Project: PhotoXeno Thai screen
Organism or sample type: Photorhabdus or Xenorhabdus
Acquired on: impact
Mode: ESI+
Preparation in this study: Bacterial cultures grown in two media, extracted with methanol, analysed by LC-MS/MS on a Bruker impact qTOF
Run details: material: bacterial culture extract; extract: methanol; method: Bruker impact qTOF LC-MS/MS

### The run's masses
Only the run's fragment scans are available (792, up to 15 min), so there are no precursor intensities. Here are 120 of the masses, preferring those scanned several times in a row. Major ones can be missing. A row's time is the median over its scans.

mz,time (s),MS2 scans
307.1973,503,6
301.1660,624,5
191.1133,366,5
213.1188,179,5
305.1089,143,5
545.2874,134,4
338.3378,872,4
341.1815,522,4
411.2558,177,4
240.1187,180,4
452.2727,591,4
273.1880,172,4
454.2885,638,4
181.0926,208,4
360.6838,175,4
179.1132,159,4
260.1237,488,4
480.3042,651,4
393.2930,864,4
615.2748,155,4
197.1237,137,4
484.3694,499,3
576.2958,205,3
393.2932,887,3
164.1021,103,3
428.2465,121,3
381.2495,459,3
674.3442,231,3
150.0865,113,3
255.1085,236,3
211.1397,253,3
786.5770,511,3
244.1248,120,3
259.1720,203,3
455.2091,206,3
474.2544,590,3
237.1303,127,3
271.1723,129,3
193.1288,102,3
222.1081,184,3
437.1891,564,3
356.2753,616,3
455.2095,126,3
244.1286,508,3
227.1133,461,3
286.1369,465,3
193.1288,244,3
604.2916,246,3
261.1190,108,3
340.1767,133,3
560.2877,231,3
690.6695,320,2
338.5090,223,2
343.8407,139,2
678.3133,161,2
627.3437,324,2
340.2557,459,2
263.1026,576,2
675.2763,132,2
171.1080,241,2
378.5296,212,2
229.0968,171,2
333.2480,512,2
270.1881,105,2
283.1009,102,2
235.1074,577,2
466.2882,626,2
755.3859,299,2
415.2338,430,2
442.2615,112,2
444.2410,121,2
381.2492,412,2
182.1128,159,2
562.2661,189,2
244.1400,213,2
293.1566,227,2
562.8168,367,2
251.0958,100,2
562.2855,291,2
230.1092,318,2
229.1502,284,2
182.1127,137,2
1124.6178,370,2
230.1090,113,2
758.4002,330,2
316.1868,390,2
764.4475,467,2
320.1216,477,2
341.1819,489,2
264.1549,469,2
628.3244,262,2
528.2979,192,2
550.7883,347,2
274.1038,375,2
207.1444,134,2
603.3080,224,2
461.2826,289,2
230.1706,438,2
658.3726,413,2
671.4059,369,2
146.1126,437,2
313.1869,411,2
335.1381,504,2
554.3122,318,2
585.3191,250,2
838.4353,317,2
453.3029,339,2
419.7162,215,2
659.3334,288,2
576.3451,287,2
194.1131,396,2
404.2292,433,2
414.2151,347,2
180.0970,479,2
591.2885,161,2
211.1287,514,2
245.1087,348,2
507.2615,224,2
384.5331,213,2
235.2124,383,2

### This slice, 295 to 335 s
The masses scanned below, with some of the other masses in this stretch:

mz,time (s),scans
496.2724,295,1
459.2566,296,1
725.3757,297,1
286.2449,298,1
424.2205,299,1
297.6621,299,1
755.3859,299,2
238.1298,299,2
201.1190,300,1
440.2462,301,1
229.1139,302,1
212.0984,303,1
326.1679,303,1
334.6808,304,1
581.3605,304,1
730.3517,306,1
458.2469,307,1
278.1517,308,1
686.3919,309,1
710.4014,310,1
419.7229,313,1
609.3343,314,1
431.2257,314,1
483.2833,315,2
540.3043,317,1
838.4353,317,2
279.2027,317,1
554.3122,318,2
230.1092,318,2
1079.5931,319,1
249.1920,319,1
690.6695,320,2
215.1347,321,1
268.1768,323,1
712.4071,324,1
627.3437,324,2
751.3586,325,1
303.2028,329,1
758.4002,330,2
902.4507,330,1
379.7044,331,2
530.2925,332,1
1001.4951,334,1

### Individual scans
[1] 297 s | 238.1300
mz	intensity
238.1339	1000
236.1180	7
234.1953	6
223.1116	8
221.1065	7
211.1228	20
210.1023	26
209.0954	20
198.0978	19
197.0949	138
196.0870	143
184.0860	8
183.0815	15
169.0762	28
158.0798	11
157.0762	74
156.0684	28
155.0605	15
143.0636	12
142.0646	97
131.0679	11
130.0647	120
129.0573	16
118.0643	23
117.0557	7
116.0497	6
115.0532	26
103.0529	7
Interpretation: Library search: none. Ranked ion formulas (unconfirmed): C15H16N3+ 0.57. If right, neutral C15H15N3, [M+H]+. Under C15H16N3+: peaks explained: 221.1065 C15H13N2+, 211.1228 C14H15N2+, 210.1023 C13H12N3+, 196.0870 C12H10N3+, 184.0860 C11H10N3+, 169.0762 C11H9N2+, 157.0762 C10H9N2+, 155.0605 C10H7N2+, 142.0646 C10H8N+, 130.0647 C9H8N+, 118.0643 C8H8N+, 116.0497 C8H6N+, 115.0532 C9H7+, 103.0529 C8H7+.

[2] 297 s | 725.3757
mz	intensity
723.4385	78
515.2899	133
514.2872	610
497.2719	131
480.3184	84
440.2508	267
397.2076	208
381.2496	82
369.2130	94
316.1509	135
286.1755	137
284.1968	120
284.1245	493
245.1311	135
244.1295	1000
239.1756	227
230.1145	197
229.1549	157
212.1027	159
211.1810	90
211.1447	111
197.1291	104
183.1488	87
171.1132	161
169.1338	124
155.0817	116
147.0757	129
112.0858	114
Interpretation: Likely formula C32H52N8O11 ([M+H]+, ion C32H53N8O11+).
Peaks: 112.0858 = C5H10N3+ | 147.0757 = C5H11N2O3+ | 155.0817 = C7H11N2O2+ | 169.1338 = C9H17N2O+ | 171.1132 = C8H15N2O2+ | 183.1488 = C10H19N2O+ | 211.1810 = C12H23N2O+ | 212.1027 = C9H14N3O3+

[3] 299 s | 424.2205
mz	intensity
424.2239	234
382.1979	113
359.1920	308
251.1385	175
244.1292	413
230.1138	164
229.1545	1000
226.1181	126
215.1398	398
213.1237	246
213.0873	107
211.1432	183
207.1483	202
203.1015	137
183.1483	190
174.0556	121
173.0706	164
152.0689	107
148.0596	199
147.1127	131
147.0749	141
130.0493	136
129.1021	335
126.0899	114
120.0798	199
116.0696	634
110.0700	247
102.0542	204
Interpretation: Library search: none. Ranked ion formulas (unconfirmed): C24H30N3O4+ 0.67. If right, neutral C24H29N3O4, [M+H]+. Under C24H30N3O4+: assigned ions: 382.1979 C23H28NO4+, 359.1920 C20H27N2O4+, 251.1385 C13H19N2O3+, 229.1545 C11H21N2O3+, 226.1181 C10H16N3O3+, 211.1432 C11H19N2O2+, 207.1483 C12H19N2O+, 203.1015 C8H15N2O4+, 183.1483 C10H19N2O+, 174.0556 C10H8NO2+, 173.0706 C10H9N2O+, 152.0689 C8H10NO2+, 148.0596 C5H10NO4+, 147.1127 C6H15N2O2+, 147.0749 C5H11N2O3+, 130.0493 C5H8NO3+, 129.1021 C6H13N2O+, 126.0899 C7H12NO+, 116.0696 C5H10NO2+, 110.0700 C5H8N3+, 102.0542 C4H8NO2+.

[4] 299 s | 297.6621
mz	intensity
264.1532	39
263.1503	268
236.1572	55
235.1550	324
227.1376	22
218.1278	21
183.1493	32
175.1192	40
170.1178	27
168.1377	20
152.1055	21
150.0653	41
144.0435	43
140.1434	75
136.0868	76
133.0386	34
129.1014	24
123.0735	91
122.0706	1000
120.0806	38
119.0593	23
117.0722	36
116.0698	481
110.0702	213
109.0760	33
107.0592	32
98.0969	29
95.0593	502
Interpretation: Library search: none. Formula: undetermined.

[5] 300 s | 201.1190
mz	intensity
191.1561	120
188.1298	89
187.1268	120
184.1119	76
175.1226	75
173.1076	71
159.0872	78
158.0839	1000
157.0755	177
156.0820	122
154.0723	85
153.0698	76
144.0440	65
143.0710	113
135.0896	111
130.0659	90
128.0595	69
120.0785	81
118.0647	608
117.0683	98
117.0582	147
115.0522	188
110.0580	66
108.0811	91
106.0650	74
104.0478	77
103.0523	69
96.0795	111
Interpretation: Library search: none. Formula: undetermined. Low-mass fragments fit 108.0811 C7H10N+.

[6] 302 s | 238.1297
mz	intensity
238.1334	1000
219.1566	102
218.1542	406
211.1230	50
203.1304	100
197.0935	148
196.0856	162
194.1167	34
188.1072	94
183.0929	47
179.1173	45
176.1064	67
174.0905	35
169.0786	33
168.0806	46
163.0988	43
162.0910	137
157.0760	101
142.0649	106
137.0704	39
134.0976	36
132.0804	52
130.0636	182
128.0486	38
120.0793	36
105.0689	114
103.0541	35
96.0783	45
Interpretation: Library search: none. Formula: undetermined. Neutral losses: C2H5NO2 to 163.0988.

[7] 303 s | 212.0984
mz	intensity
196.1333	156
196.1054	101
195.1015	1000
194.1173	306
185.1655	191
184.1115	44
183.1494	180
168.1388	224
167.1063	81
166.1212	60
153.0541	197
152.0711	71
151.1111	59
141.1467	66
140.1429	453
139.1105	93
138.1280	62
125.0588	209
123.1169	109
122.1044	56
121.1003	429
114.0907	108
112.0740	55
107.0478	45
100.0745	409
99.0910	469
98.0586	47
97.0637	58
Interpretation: Best ion formula, uncertain: C4H14N5O5+. Possibly formed in the source. Much of the strong signal is not assigned to this ion.

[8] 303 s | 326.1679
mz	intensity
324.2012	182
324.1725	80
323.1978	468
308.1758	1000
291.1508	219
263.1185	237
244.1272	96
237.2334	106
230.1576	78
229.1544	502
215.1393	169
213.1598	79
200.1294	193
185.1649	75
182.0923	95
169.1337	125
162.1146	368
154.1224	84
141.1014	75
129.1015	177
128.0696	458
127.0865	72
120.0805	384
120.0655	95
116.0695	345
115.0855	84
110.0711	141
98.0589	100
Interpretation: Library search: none. Formula: undetermined. Low-mass fragments fit 116.0695 C5H10NO2+, 115.0855 C5H11N2O+.

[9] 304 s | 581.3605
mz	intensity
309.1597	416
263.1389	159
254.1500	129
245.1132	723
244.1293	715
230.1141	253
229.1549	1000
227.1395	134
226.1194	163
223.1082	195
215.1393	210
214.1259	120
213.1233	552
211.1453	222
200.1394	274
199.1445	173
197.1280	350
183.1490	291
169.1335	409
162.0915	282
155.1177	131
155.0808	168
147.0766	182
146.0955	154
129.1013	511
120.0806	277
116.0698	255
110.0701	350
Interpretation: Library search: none. Formula: undetermined. Low-mass fragments fit 116.0698 C5H10NO2+.

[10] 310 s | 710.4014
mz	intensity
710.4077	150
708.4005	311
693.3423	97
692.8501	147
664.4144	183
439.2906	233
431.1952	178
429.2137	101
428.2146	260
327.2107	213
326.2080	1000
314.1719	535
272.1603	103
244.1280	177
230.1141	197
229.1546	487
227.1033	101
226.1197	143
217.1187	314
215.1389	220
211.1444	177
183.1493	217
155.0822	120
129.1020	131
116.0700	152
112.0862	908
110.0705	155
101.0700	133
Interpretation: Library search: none. Formula: undetermined. Low-mass fragments fit 116.0700 C5H10NO2+, 101.0700 C4H9N2O+.

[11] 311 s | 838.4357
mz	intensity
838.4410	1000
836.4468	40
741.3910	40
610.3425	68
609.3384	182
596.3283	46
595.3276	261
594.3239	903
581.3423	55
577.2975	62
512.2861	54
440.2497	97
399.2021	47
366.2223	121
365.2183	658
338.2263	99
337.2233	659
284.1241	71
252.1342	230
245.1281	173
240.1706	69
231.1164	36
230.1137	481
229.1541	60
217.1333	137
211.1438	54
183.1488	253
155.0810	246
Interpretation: [M+H]+ of C41H59N9O10; a weak lead is CCC(C)C(NC(=O)C1CCCN1C(=O)CNC(=O)C1CCCN1C(=O)C(Cc1ccccc1)NC(=O)C1CCCN1)C(=O)N1CCCC1C(=O)NC(CC(N)=O)C(=O)O or something close to it. Class: Peptidomimetics.
Peaks: 155.0810 = C7H11N2O2+ | 183.1488 = C10H19N2O+ | 211.1438 = C11H19N2O2+ | 217.1333 = C13H17N2O+ | 229.1541 = C11H21N2O3+ | 741.3910 = C36H53N8O9+ | 838.4410 = C41H60N9O10+ (precursor)

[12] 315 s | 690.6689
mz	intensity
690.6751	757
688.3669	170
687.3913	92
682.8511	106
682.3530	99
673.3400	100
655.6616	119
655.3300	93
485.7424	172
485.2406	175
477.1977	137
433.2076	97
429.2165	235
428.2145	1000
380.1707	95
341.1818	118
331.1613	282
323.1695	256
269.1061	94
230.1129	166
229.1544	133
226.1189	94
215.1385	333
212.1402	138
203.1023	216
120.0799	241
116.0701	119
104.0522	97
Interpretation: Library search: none. Formula: undetermined. Low-mass fragments fit 116.0701 C5H10NO2+.

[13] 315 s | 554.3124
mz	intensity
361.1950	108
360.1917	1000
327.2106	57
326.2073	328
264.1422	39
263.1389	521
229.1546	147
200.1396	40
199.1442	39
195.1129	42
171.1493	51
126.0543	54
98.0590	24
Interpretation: Likely formula C26H43N5O8 ([M+H]+, ion C26H44N5O8+). Class: Polypeptides. This scan alone may not settle the call.
Candidates for C26H43N5O8 [M+H]+, with the chance of each: CCC(C)C(NC(=O)C1CCCN1C(=O)C1CCCN1C(=O)C(NC(=O)C(N)CC(=O)O)C(C)CC)C(=O)O (in silico): 0.07 | CCC(C)C(NC(=O)C(N)CC(=O)O)C(=O)N1CCCC1C(=O)N1CCCC1C(=O)NC(CC(C)C)C(=O)O (in silico): 0.03 | something else: 0.90
Peaks: 126.0543 = C6H8NO2+ | 171.1493 = C9H19N2O+ | 195.1129 = C10H15N2O2+ | 229.1546 = C11H21N2O3+

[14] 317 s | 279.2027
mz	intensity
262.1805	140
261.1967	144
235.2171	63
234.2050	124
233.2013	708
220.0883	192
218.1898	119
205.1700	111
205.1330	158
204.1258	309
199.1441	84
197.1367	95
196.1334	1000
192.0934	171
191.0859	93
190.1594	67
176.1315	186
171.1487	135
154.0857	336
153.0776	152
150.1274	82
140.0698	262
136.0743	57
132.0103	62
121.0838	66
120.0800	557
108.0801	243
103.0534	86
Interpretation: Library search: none. Ranked ion formulas (unconfirmed): C16H27N2O2+ 0.15.

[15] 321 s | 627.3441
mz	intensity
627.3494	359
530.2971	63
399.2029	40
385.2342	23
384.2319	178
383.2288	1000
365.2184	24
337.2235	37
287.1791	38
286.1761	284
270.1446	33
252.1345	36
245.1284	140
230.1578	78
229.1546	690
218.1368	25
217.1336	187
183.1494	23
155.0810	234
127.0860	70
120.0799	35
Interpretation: [M+H]+ of C32H46N6O7; probably Isoleucine, L-prolyl-phenylalanyl-prolylglycyl-prolyl-, CCC(C)C(NC(=O)C1CCCN1C(=O)CNC(=O)C1CCCN1C(=O)C(Cc1ccccc1)NC(=O)C1CCCN1)C(=O)O or a near isomer. Class: Polypeptides.
Peaks: 127.0860 = C6H11N2O+ | 155.0810 = C7H11N2O2+ | 217.1336 = C13H17N2O+ | 229.1546 = C11H21N2O3+ | 530.2971 = C27H40N5O6+ | 627.3494 = C32H47N6O7+ (precursor)

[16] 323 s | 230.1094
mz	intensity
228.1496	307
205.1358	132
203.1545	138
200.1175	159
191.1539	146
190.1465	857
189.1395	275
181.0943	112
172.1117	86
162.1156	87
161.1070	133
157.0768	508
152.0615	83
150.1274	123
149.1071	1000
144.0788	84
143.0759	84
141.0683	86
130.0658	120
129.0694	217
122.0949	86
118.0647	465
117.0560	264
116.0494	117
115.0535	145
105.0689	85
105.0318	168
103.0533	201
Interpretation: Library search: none. Formula: undetermined. Low-mass fragments fit 150.1274 C10H16N+.

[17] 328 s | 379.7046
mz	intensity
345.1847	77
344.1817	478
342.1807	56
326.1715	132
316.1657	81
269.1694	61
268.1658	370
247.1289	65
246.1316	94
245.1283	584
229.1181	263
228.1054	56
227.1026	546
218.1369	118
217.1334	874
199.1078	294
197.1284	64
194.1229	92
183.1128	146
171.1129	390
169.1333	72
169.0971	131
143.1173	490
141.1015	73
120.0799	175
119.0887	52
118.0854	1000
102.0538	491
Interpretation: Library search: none. Formula: undetermined. Low-mass fragments fit 118.0854 C5H12NO2+, 102.0538 C4H8NO2+.

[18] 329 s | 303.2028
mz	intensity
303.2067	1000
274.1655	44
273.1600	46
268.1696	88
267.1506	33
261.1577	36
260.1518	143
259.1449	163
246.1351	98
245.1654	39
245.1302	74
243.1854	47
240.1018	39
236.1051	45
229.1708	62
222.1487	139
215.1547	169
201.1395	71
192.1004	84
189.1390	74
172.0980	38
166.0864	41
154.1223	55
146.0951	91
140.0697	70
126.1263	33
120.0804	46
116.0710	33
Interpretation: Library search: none. Ranked ion formulas (unconfirmed): C18H27N2O2+ 0.21. Low-mass fragments fit 126.1263 C8H16N+, 116.0710 C5H10NO2+.

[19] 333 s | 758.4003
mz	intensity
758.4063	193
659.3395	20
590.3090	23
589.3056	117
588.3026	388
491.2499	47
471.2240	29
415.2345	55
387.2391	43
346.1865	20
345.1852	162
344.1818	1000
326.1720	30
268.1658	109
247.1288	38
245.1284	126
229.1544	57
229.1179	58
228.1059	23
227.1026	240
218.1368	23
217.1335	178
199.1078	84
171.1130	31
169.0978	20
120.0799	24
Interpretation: Likely formula C37H55N7O10 ([M+H]+, ion C37H56N7O10+). Class: Carboxylic acids and derivatives.
Candidates for C37H55N7O10 [M+H]+, with the chance of each: CC(NC(=O)C(N)C(C)C)C(=O)N1CCCC1C(=O)NC(Cc1ccccc1)C(=O)N1CCCC1C(=O)NC(CCC(=O)O)C(=O)NC(C(=O)O)C(C)C (in silico): 0.22 | something else: 0.78
Peaks: 199.1078 = C9H15N2O3+ | 217.1335 = C13H17N2O+ | 229.1544 = C11H21N2O3+ | 758.4063 = C37H56N7O10+ (precursor)

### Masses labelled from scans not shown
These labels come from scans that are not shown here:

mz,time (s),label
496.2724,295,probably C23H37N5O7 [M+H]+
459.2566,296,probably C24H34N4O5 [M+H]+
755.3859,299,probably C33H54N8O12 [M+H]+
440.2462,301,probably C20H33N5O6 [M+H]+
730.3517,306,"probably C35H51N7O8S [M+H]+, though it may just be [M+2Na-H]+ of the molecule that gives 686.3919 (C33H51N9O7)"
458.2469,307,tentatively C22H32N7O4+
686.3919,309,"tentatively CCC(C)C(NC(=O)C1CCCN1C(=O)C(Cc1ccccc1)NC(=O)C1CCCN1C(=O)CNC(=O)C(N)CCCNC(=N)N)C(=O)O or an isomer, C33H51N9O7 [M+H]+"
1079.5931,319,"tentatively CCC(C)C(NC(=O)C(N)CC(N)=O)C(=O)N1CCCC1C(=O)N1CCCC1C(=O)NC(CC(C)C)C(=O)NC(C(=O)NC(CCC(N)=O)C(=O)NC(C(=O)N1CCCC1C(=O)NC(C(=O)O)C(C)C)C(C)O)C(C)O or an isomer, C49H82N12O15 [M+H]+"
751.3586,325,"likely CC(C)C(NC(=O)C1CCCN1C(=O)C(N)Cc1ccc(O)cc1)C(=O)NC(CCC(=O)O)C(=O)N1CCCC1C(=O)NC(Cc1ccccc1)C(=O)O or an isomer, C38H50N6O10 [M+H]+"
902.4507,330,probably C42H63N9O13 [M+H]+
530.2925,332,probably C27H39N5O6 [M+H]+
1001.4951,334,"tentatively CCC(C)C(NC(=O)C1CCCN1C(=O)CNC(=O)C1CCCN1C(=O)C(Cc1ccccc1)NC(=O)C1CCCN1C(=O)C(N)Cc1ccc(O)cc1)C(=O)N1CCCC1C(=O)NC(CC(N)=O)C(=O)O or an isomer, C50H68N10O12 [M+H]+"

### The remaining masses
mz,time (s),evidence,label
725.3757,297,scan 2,probably C32H52N8O11 [M+H]+
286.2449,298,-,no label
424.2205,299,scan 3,no label
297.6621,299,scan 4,no label
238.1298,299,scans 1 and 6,no label
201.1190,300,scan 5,no label
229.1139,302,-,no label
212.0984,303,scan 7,tentatively C4H14N5O5+ (the spectrum may be mixed)
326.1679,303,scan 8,no label
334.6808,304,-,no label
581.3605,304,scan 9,no label
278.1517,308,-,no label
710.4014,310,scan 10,no label
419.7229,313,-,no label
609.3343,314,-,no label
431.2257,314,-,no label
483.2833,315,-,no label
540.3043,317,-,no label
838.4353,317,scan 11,"tentatively CCC(C)C(NC(=O)C1CCCN1C(=O)CNC(=O)C1CCCN1C(=O)C(Cc1ccccc1)NC(=O)C1CCCN1)C(=O)N1CCCC1C(=O)NC(CC(N)=O)C(=O)O or an isomer, C41H59N9O10 [M+H]+"
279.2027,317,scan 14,no label
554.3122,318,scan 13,probably C26H43N5O8 [M+H]+
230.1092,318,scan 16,no label
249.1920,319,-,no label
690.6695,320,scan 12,no label
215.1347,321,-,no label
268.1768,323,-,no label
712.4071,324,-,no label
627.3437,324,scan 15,"likely Isoleucine, L-prolyl-phenylalanyl-prolylglycyl-prolyl- or an isomer, C32H46N6O7 [M+H]+"
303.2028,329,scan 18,no label
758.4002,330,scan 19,probably C37H55N7O10 [M+H]+
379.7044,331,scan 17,no label